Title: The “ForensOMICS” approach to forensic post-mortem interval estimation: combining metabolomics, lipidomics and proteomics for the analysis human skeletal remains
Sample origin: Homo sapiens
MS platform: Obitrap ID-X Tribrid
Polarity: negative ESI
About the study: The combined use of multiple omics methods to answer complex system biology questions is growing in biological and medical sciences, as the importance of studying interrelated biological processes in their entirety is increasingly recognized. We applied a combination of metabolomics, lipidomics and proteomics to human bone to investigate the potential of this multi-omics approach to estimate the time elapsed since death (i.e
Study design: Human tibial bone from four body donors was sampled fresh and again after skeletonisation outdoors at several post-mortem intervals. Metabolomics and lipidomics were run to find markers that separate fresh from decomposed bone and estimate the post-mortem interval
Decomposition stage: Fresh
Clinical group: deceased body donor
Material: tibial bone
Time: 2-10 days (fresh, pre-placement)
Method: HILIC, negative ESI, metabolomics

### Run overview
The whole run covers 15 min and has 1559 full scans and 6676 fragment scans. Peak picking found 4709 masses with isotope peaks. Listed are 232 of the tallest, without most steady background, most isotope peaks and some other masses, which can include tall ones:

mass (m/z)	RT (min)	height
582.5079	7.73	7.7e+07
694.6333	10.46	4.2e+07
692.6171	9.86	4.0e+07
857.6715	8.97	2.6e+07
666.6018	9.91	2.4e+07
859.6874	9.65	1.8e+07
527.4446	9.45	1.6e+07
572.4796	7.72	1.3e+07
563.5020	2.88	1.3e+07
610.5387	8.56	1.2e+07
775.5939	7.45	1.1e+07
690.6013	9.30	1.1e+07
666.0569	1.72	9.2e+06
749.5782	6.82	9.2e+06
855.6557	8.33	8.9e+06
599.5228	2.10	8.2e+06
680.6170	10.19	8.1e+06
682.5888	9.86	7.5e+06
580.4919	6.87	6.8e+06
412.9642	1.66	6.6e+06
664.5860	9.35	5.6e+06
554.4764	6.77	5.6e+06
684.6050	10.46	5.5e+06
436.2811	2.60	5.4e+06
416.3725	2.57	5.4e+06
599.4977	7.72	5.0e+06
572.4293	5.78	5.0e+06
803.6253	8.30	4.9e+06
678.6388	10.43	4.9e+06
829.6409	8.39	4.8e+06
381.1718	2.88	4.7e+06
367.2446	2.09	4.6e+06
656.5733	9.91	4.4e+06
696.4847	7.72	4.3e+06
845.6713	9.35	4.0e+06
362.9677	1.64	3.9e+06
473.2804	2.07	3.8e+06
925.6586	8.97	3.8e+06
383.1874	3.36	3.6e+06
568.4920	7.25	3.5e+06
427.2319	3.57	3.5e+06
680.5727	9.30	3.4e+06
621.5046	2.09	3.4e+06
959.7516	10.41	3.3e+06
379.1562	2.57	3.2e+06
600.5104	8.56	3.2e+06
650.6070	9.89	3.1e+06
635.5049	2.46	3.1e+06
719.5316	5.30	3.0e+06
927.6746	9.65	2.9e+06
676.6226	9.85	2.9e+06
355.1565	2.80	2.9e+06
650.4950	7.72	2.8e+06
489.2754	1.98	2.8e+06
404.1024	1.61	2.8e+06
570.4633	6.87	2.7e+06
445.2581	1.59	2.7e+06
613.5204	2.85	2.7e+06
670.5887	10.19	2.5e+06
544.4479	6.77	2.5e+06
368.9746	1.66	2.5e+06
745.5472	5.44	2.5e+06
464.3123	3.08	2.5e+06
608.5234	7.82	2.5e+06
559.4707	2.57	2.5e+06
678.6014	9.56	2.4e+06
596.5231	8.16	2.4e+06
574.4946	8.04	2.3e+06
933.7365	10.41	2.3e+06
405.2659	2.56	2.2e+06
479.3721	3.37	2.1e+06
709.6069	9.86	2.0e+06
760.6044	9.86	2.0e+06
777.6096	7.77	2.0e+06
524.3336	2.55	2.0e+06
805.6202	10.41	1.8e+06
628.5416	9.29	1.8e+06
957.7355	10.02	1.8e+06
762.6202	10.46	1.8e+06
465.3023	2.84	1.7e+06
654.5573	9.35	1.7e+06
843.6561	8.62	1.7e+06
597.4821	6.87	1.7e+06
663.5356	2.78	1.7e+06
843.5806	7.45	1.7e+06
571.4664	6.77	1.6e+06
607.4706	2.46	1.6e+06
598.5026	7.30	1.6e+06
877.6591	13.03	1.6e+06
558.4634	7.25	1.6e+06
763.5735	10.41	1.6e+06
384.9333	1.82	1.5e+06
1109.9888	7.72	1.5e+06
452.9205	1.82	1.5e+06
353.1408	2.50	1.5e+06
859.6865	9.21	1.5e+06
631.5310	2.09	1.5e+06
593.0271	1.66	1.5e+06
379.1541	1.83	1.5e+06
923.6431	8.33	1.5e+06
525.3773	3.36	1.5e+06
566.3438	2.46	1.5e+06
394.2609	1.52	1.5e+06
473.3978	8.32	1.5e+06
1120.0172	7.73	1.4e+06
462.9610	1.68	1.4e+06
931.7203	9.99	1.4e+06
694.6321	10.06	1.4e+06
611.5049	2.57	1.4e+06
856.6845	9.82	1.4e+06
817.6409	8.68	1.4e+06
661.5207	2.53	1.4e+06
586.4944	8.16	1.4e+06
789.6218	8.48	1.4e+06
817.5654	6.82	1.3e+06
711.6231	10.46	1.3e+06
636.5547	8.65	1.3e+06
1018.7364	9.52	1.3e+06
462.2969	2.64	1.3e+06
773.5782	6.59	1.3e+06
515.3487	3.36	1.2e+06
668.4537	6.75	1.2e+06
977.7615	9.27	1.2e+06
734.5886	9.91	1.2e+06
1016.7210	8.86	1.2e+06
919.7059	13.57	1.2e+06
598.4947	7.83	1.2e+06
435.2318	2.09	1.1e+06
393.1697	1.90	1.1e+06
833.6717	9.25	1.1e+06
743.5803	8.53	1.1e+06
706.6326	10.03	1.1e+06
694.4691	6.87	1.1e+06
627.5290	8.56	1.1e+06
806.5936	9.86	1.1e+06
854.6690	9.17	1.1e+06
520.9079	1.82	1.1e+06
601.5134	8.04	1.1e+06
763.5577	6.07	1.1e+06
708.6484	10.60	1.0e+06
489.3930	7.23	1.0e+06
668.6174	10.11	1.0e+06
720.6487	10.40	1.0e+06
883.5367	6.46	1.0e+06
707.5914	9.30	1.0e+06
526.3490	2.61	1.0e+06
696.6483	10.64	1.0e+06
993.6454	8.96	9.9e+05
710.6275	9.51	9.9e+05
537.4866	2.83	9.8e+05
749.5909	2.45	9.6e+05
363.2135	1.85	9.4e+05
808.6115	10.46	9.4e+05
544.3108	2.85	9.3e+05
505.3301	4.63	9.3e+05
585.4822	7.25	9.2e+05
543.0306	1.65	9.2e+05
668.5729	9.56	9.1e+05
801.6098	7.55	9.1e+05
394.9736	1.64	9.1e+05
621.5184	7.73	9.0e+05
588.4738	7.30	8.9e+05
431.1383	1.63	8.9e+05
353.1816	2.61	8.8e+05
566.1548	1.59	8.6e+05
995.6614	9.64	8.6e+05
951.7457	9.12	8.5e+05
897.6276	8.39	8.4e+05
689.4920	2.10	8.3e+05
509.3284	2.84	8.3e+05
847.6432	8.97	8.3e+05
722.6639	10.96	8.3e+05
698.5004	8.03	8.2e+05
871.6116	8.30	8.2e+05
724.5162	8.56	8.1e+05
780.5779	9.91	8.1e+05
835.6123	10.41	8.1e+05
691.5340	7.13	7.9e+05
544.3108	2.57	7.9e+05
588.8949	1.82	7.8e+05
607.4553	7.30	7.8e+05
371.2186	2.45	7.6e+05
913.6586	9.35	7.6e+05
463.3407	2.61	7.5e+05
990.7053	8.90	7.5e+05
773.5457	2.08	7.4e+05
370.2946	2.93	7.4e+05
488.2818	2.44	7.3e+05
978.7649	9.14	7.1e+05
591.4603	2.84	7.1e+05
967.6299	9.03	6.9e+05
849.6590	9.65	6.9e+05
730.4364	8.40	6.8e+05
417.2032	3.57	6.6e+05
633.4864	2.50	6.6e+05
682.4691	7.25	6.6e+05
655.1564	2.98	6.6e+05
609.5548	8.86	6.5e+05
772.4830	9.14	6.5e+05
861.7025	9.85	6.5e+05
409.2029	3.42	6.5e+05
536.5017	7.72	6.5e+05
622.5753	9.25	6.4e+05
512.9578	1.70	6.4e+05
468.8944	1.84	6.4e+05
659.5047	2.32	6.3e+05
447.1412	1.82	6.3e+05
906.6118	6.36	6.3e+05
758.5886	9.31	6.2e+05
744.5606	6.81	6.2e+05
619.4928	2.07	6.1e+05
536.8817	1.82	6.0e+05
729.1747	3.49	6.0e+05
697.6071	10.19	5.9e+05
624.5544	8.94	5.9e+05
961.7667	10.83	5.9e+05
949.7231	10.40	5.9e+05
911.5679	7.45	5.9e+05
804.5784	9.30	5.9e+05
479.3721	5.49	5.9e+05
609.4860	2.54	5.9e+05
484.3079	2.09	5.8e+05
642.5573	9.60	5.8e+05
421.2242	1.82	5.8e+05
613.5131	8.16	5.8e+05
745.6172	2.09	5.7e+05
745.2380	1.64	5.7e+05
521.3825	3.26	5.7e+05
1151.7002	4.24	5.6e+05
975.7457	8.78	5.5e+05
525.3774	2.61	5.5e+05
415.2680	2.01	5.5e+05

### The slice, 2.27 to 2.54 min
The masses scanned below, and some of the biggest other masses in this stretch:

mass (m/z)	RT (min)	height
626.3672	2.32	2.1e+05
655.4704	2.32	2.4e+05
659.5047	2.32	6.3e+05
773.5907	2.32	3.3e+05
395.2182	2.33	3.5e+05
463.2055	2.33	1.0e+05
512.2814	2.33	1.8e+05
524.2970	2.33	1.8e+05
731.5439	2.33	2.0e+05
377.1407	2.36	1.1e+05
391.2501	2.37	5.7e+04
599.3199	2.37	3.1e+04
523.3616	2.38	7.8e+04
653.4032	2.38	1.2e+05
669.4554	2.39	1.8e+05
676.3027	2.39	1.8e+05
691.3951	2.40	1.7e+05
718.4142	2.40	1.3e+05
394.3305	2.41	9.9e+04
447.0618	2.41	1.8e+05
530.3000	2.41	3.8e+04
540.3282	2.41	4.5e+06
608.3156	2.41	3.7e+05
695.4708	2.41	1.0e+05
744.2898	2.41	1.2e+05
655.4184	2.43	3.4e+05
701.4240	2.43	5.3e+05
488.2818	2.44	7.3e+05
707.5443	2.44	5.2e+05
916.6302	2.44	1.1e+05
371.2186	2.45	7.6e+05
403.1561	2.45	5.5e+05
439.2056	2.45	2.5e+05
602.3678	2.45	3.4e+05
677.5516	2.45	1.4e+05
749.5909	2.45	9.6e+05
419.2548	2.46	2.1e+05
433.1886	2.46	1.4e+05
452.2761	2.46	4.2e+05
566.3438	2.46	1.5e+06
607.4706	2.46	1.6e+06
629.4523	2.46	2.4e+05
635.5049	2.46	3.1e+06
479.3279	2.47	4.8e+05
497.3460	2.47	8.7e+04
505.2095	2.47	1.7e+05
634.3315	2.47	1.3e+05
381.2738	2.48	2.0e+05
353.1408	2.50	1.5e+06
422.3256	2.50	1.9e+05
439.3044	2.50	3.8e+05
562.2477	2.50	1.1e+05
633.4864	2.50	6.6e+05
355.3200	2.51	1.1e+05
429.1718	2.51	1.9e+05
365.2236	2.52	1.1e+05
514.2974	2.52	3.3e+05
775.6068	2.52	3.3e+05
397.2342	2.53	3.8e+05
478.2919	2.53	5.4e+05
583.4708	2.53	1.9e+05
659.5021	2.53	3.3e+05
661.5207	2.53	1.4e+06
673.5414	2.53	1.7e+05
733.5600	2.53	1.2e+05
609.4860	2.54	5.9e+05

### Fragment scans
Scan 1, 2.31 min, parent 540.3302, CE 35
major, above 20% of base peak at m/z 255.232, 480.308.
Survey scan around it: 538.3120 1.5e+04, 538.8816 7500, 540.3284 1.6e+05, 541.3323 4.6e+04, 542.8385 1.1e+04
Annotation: Lipid: LPC 16:0 (C24H50NO7P, [M+HCOO]-).
Peak assignments:
- 255.232: C16H31O2-
- 480.308: C23H47NO7P- (C2H4O2 lost)

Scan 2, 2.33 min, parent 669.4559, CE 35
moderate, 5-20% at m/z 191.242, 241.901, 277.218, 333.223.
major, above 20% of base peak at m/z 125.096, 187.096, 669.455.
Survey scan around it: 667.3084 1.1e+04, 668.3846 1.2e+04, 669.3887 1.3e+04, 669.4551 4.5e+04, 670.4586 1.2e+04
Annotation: Best ion formula, uncertain: C37H65O10-.
Peak assignments:
- 125.096: C8H13O-
- 187.096: C9H15O4-
- 277.218: C18H29O2-
- 333.223: C24H29O-
- 669.455: C37H65O10- (precursor)

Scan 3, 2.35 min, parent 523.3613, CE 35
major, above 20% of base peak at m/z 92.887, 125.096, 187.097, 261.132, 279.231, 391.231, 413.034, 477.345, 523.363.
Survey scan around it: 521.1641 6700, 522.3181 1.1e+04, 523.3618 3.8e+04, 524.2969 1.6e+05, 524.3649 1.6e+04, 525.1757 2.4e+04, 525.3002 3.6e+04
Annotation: Best ion formula, uncertain: C30H51O7-.
Peak assignments:
- 125.096: C8H13O-
- 187.097: C9H15O4-
- 261.132: C12H21O6-
- 279.231: C18H31O2-
- 523.363: C30H51O7- (precursor)

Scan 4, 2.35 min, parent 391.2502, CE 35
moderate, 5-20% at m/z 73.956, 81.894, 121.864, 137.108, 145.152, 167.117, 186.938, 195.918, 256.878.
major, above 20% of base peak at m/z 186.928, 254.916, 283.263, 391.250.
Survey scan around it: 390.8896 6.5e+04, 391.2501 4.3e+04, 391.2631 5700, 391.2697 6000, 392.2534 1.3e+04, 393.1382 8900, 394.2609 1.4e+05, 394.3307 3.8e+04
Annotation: Best ion formula, uncertain: C20H39O5S-. This scan alone may not settle the call. Much of the strong signal is not assigned to this ion. The spectrum may be mixed.

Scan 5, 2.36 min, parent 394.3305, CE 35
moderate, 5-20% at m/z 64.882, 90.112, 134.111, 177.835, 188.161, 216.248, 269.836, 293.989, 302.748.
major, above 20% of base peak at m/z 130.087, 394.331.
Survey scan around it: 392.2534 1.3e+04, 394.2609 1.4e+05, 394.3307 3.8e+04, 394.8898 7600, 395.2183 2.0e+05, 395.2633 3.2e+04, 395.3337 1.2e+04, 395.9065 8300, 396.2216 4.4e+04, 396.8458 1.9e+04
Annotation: The ion is C24H44NO3-. This scan alone may not settle the call. The spectrum may be mixed.

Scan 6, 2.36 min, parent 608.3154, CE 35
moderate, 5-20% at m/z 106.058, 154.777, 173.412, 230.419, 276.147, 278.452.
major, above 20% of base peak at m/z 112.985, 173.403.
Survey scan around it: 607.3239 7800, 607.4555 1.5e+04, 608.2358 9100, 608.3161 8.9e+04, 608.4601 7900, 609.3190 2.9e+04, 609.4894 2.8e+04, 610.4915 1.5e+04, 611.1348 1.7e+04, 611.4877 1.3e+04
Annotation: Elutes with scan 1, and the two masses fit one molecule, C24H50NO7P, as [M+HCOO]- there and [M+HCOO+HCOONa]- here. So this ion is probably C26H52NNaO11P-.
Peak assignments:
- 112.985: C2H2NaO4-

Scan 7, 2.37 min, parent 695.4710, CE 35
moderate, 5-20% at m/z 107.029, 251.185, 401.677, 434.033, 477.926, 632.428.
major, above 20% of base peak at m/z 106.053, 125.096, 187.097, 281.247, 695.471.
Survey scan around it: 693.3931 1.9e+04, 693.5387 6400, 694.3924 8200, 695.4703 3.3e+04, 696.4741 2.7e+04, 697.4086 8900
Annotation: Best ion formula, uncertain: C39H67O10-.
Peak assignments:
- 125.096: C8H13O-
- 187.097: C9H15O4-
- 251.185: C12H27O5-
- 281.247: C18H33O2-
- 695.471: C39H67O10- (precursor)

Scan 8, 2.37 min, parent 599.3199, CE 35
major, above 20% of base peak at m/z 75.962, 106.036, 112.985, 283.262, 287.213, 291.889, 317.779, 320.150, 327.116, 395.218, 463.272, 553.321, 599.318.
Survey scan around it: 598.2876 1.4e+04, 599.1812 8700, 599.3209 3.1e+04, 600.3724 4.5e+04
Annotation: Best ion formula, uncertain: C27H52O12P-. This scan alone may not settle the call.

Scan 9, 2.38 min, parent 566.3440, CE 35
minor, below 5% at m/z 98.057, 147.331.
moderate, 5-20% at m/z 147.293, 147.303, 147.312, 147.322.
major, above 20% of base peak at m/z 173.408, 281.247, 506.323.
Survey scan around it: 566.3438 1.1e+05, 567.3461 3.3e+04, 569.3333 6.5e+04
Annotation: Tentatively the lipid LPC 18:1 (C26H52NO7P, [M+HCOO]-). Confidence 0.64.
Peak assignments:
- 281.247: C18H33O2-
- 506.323: C25H49NO7P- (C2H4O2 lost)

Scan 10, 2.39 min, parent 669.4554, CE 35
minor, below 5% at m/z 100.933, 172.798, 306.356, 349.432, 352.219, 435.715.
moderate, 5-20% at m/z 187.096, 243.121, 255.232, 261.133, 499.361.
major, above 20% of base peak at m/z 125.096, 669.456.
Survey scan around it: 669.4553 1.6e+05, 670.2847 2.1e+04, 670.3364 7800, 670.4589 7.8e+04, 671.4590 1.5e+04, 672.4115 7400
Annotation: Best ion formula, uncertain: C37H65O10-.
Peak assignments:
- 125.096: C8H13O-
- 187.096: C9H15O4-
- 243.121: C12H19O5-
- 255.232: C16H31O2-
- 261.133: C12H21O6-
- 499.361: C28H51O7-
- 669.456: C37H65O10- (precursor)

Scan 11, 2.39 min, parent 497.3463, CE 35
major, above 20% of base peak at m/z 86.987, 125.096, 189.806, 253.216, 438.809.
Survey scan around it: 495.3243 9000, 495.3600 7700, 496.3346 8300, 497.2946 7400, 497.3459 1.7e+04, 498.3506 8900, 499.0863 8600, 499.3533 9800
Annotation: The ion is C28H49O7-. This scan alone may not settle the call. Much of the strong signal is not assigned to this ion.

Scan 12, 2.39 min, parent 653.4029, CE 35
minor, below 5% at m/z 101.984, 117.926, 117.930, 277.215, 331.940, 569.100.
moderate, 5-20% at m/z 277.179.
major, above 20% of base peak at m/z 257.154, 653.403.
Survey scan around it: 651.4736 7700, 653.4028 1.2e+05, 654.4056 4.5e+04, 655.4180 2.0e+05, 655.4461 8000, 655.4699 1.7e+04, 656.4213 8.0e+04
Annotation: Likely formula C39H58O8 ([M-H]-, ion C39H57O8-). This scan alone may not settle the call. Confidence 0.77.
Peak assignments:
- 257.154: C17H21O2-
- 277.179: C17H25O3-
- 277.215: C18H29O2-
- 653.403: C39H57O8- (precursor)
Structure candidates for C39H58O8 [M-H]-, most likely first:
- CC(C)(C)c1cc(C=CC(=O)OCC(CO)(CO)COC(=O)CCc2cc(C(C)(C)C)c(O)c(C(C)(C)C)c2)cc(C(C)(C)C)c1O (in silico) (15%)
- something else (85%)

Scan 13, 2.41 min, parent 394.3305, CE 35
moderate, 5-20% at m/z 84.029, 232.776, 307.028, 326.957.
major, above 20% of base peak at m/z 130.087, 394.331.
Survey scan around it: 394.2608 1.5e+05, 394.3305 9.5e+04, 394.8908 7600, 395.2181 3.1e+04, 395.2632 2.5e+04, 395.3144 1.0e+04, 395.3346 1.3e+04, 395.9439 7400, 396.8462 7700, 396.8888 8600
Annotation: Best ion formula, uncertain: C24H44NO3-. Confidence 0.64. The spectrum may be mixed.
Peak assignments:
- 130.087: C6H12NO2-
- 394.331: C24H44NO3- (precursor)

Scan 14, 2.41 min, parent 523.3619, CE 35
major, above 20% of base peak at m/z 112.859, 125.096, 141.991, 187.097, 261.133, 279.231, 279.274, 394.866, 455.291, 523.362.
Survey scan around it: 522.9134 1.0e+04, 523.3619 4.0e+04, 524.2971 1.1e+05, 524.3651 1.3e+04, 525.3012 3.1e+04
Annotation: Best ion formula, uncertain: C30H51O7-.
Peak assignments:
- 125.096: C8H13O-
- 187.097: C9H15O4-
- 261.133: C12H21O6-
- 279.231: C18H31O2-
- 523.362: C30H51O7- (precursor)

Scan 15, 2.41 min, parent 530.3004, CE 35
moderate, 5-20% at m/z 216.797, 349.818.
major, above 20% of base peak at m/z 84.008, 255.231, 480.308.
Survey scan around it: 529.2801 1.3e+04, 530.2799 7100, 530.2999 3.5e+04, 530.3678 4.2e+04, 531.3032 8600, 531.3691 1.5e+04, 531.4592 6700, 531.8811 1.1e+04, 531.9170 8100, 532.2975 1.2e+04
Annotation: Elutes with scan 1, and the two masses fit one molecule, C24H50NO7P, as [M+HCOO]- there and [M+Cl]- here. Probably LPC 16:0, C24H50NO7P, as [M+Cl]-. Confidence 0.80. The spectrum may be mixed.
Peak assignments:
- 84.008: C3H2NO2-
- 255.231: C16H31O2-

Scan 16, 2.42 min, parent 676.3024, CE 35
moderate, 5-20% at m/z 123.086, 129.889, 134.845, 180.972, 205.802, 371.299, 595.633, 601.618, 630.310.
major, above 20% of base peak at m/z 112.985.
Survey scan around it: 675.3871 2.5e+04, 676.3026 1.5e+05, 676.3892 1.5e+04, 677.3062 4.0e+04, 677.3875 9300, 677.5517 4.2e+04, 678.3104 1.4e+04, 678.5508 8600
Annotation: Formula candidates: C38H44F2N3O4S-, score 0.34. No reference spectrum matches.

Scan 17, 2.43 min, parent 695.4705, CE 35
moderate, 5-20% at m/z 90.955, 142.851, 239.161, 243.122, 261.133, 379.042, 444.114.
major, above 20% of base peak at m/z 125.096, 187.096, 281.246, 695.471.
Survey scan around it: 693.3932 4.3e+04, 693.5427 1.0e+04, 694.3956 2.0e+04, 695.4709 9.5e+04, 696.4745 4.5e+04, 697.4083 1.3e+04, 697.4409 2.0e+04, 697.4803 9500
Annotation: Best ion formula, uncertain: C39H67O10-.
Peak assignments:
- 125.096: C8H13O-
- 187.096: C9H15O4-
- 243.122: C12H19O5-
- 261.133: C12H21O6-
- 281.246: C18H33O2-
- 695.471: C39H67O10- (precursor)

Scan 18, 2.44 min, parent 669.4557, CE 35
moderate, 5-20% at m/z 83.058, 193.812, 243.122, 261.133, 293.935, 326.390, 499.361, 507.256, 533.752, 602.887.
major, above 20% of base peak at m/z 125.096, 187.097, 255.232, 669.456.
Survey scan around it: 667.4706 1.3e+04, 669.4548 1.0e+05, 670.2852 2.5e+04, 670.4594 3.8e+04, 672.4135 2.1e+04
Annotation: Best ion formula, uncertain: C37H65O10-.
Peak assignments:
- 125.096: C8H13O-
- 187.097: C9H15O4-
- 243.122: C12H19O5-
- 255.232: C16H31O2-
- 261.133: C12H21O6-
- 499.361: C28H51O7-
- 669.456: C37H65O10- (precursor)

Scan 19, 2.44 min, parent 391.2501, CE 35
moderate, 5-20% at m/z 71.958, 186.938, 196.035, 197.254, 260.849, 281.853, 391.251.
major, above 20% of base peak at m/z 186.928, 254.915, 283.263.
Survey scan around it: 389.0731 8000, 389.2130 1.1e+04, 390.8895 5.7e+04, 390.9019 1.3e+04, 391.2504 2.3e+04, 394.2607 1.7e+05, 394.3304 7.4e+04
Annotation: Best ion formula, uncertain: C20H39O5S-. This scan alone may not settle the call. Much of the strong signal is not assigned to this ion. The spectrum may be mixed.

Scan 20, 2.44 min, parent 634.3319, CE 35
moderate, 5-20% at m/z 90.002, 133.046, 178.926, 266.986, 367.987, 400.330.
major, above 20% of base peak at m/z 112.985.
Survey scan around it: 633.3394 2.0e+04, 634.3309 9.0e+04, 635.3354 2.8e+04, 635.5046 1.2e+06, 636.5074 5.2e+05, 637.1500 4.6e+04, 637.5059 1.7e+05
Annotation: Elutes with scan 9, and together they fit one molecule, C26H52NO7P, as [M+HCOO]- there and [M+HCOO+HCOONa]- here. That would make the ion C28H54NNaO11P-.
Peak assignments:
- 112.985: C2H2NaO4-

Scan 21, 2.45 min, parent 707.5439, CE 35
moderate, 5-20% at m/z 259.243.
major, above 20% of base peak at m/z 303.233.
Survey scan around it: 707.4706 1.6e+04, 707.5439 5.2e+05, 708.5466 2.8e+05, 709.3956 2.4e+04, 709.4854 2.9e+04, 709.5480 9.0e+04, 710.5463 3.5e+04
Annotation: Formula candidates: C42H75O8-, score 0.80. If right, neutral C42H76O8, [M-H]-. If C42H75O8-: peaks explained: 303.233 C20H31O2-, 259.243 C19H31-. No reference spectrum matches.

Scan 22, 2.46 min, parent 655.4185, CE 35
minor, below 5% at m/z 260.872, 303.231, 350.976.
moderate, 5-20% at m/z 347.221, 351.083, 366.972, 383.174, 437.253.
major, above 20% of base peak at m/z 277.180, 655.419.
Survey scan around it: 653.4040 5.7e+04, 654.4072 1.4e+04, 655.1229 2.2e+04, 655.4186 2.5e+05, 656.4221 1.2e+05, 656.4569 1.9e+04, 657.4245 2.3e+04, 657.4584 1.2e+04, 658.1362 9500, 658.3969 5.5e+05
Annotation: Likely formula C39H60O8 ([M-H]-, ion C39H59O8-). Confidence 0.80. Likely class: Benzene and substituted derivatives.
Peak assignments:
- 277.180: C17H25O3-
- 303.231: C20H31O2-
- 347.221: C21H31O4-
- 437.253: C24H37O7-
- 655.419: C39H59O8- (precursor)
Structure candidates for C39H60O8 [M-H]-, most likely first:
- CC(C)(C)c1cc(CCC(=O)OCC(CO)(CO)COC(=O)CCc2cc(C(C)(C)C)c(O)c(C(C)(C)C)c2)cc(C(C)(C)C)c1O (48%)
- CC(C)(C)c1cc(CCC(=O)OCOCCCOCOC(=O)CCc2cc(C(C)(C)C)c(O)c(C(C)(C)C)c2)cc(C(C)(C)C)c1O (4%)
- CC(C)(C)c1cc(CCC(=O)OCC(C)(COC(=O)CCc2cc(C(C)(C)C)c(O)c(C(C)(C)C)c2)C(O)O)cc(C(C)(C)C)c1O (3%)
- something else (45%)

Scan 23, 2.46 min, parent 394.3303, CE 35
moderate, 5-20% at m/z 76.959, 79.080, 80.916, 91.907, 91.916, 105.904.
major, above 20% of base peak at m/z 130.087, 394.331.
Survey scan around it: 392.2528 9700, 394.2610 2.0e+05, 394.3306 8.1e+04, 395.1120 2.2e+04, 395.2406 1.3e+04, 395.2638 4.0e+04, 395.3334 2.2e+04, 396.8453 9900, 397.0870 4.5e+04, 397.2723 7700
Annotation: The ion is C24H44NO3-. This scan alone may not settle the call. The spectrum may be mixed.

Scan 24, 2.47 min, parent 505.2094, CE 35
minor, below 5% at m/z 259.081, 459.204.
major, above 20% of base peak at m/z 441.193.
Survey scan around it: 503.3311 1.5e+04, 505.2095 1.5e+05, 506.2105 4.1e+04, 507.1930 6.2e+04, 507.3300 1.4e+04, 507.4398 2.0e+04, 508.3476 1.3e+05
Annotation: Neutral losses: CH2O2 + H2O to 441.193. Formula candidates: C26H33O10-, score 0.62. If C26H33O10-: assigned product ions: 459.204 C25H31O8-, 441.193 C25H29O7-, 259.081 C11H15O7-. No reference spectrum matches.

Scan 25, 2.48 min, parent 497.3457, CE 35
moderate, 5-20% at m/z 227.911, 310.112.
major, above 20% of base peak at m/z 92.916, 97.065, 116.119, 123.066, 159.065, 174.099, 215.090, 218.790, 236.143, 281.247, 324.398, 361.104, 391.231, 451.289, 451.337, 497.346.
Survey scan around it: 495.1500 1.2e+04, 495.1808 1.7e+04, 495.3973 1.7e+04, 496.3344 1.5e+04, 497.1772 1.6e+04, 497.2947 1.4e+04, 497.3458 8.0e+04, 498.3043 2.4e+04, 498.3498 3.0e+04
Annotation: The ion is C28H49O7-. Confidence 0.98. Likely class: Glycerolipids. This scan alone may not settle the call.
Peak assignments:
- 97.065: C6H9O-
- 123.066: C4H11O4-
- 159.065: C7H11O4-
- 215.090: C10H15O5-
- 281.247: C18H33O2-
- 451.337: C27H47O5- (CH2O2 lost)
- 497.346: C28H49O7- (precursor)

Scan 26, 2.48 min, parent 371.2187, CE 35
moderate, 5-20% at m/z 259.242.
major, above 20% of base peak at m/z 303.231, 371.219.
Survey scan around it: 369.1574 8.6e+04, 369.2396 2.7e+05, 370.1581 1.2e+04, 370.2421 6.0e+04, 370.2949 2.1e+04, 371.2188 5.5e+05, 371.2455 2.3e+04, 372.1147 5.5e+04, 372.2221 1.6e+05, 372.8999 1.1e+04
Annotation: Formula candidates: C23H31O4-, score 0.37. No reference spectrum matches.

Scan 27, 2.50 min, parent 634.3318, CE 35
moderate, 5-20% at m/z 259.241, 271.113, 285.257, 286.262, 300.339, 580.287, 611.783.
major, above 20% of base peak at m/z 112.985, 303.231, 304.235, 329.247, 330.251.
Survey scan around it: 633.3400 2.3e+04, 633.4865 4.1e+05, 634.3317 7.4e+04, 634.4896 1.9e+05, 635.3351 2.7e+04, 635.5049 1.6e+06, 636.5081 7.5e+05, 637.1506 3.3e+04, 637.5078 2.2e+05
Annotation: Comes out with scan 9, and the two masses fit one molecule, C26H52NO7P, as [M+HCOO]- there and [M+HCOO+HCOONa]- here. The ion is then C28H54NNaO11P-.
Peak assignments:
- 112.985: C2H2NaO4-

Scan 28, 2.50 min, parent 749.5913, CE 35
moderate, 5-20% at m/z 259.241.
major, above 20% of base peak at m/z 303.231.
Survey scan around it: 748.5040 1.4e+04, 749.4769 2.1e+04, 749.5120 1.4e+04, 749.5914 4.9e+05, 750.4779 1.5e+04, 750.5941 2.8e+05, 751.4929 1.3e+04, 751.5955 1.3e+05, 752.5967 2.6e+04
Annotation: Formula candidates: C45H81O8-, score 0.79. If right, neutral C45H82O8, [M-H]-. If C45H81O8-: assigned product ions: 303.231 C20H31O2-, 259.241 C19H31-. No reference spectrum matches.

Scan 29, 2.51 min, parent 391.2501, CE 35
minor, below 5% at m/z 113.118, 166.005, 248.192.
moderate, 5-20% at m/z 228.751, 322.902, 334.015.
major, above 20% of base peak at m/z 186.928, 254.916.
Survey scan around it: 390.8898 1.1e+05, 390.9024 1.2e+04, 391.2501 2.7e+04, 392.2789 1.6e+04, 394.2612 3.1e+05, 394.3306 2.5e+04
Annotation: Best ion formula, uncertain: C20H39O5S-. This scan alone may not settle the call. Much of the strong signal is not assigned to this ion. The spectrum may be mixed.

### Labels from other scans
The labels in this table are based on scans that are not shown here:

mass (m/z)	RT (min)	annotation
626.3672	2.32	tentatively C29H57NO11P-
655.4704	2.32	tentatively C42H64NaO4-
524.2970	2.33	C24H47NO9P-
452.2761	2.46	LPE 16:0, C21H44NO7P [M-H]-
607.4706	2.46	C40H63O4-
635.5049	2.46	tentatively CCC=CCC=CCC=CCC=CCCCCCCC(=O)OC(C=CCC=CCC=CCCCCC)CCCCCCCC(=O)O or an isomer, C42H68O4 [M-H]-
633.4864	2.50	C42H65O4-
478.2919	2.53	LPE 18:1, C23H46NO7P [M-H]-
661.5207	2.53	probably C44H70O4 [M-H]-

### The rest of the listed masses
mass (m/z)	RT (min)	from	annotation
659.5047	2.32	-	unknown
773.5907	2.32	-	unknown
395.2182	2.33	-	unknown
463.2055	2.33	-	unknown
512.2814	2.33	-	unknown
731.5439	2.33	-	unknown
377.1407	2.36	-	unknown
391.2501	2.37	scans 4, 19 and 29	tentatively C20H39O5S- (the spectrum may be mixed)
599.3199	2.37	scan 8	tentatively C27H52O12P-
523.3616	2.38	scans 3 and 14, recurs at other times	tentatively C30H51O7- (perhaps background, or a peak's tail)
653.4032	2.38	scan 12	probably C39H58O8 [M-H]-
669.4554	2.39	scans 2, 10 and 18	tentatively C37H65O10-
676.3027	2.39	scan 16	unknown
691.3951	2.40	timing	probably [M+Cl]- of the molecule that gives 655.4184 (C39H60O8)
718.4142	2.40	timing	probably [M+NO3]- of the molecule that gives 655.4184 (C39H60O8)
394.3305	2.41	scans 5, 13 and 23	probably C24H44NO3- (the spectrum may be mixed)
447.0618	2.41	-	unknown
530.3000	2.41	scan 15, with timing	probably [M+Cl]- of the molecule that gives 540.3282 (LPC 16:0)
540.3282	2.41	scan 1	LPC 16:0, C24H50NO7P [M+HCOO]-
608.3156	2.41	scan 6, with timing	probably [M+HCOO+HCOONa]- of the molecule that gives 540.3282 (LPC 16:0)
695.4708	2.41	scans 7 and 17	tentatively C39H67O10-
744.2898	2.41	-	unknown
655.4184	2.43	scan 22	probably C39H60O8 [M-H]-
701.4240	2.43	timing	probably [M+HCOO]- of the molecule that gives 655.4184 (C39H60O8)
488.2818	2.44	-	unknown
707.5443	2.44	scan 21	unknown
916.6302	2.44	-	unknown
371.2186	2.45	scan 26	unknown
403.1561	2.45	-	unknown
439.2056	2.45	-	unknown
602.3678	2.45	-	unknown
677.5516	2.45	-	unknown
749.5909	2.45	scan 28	unknown
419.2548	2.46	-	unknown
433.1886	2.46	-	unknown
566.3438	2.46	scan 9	tentatively LPC 18:1, C26H52NO7P [M+HCOO]-
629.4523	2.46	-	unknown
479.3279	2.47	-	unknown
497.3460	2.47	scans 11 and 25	probably C28H49O7- (the spectrum may be mixed)
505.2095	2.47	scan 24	unknown
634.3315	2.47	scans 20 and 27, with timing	probably [M+HCOO+HCOONa]- of the molecule that gives 566.3438 (tentatively LPC 18:1)
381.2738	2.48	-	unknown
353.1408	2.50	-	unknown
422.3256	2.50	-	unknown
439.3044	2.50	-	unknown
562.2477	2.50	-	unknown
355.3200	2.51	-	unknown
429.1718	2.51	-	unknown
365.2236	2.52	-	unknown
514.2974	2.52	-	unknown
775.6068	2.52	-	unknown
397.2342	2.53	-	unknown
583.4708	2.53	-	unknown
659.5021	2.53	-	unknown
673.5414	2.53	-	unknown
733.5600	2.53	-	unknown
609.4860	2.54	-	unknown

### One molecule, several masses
- At 2.41 min, 3 masses probably come from one molecule, LPC 16:0 (C24H50NO7P): 540.3282 [M+HCOO]-, 530.3000 [M+Cl]- and 608.3156 [M+HCOO+HCOONa]-.
- At 2.43 min, 4 masses probably come from one molecule, C39H60O8: 655.4184 [M-H]-, 701.4240 [M+HCOO]-, 691.3951 [M+Cl]- and 718.4142 [M+NO3]-.
- At 2.46 min, 2 masses probably come from one molecule, tentatively LPC 18:1 (C26H52NO7P): 566.3438 [M+HCOO]- and 634.3315 [M+HCOO+HCOONa]-.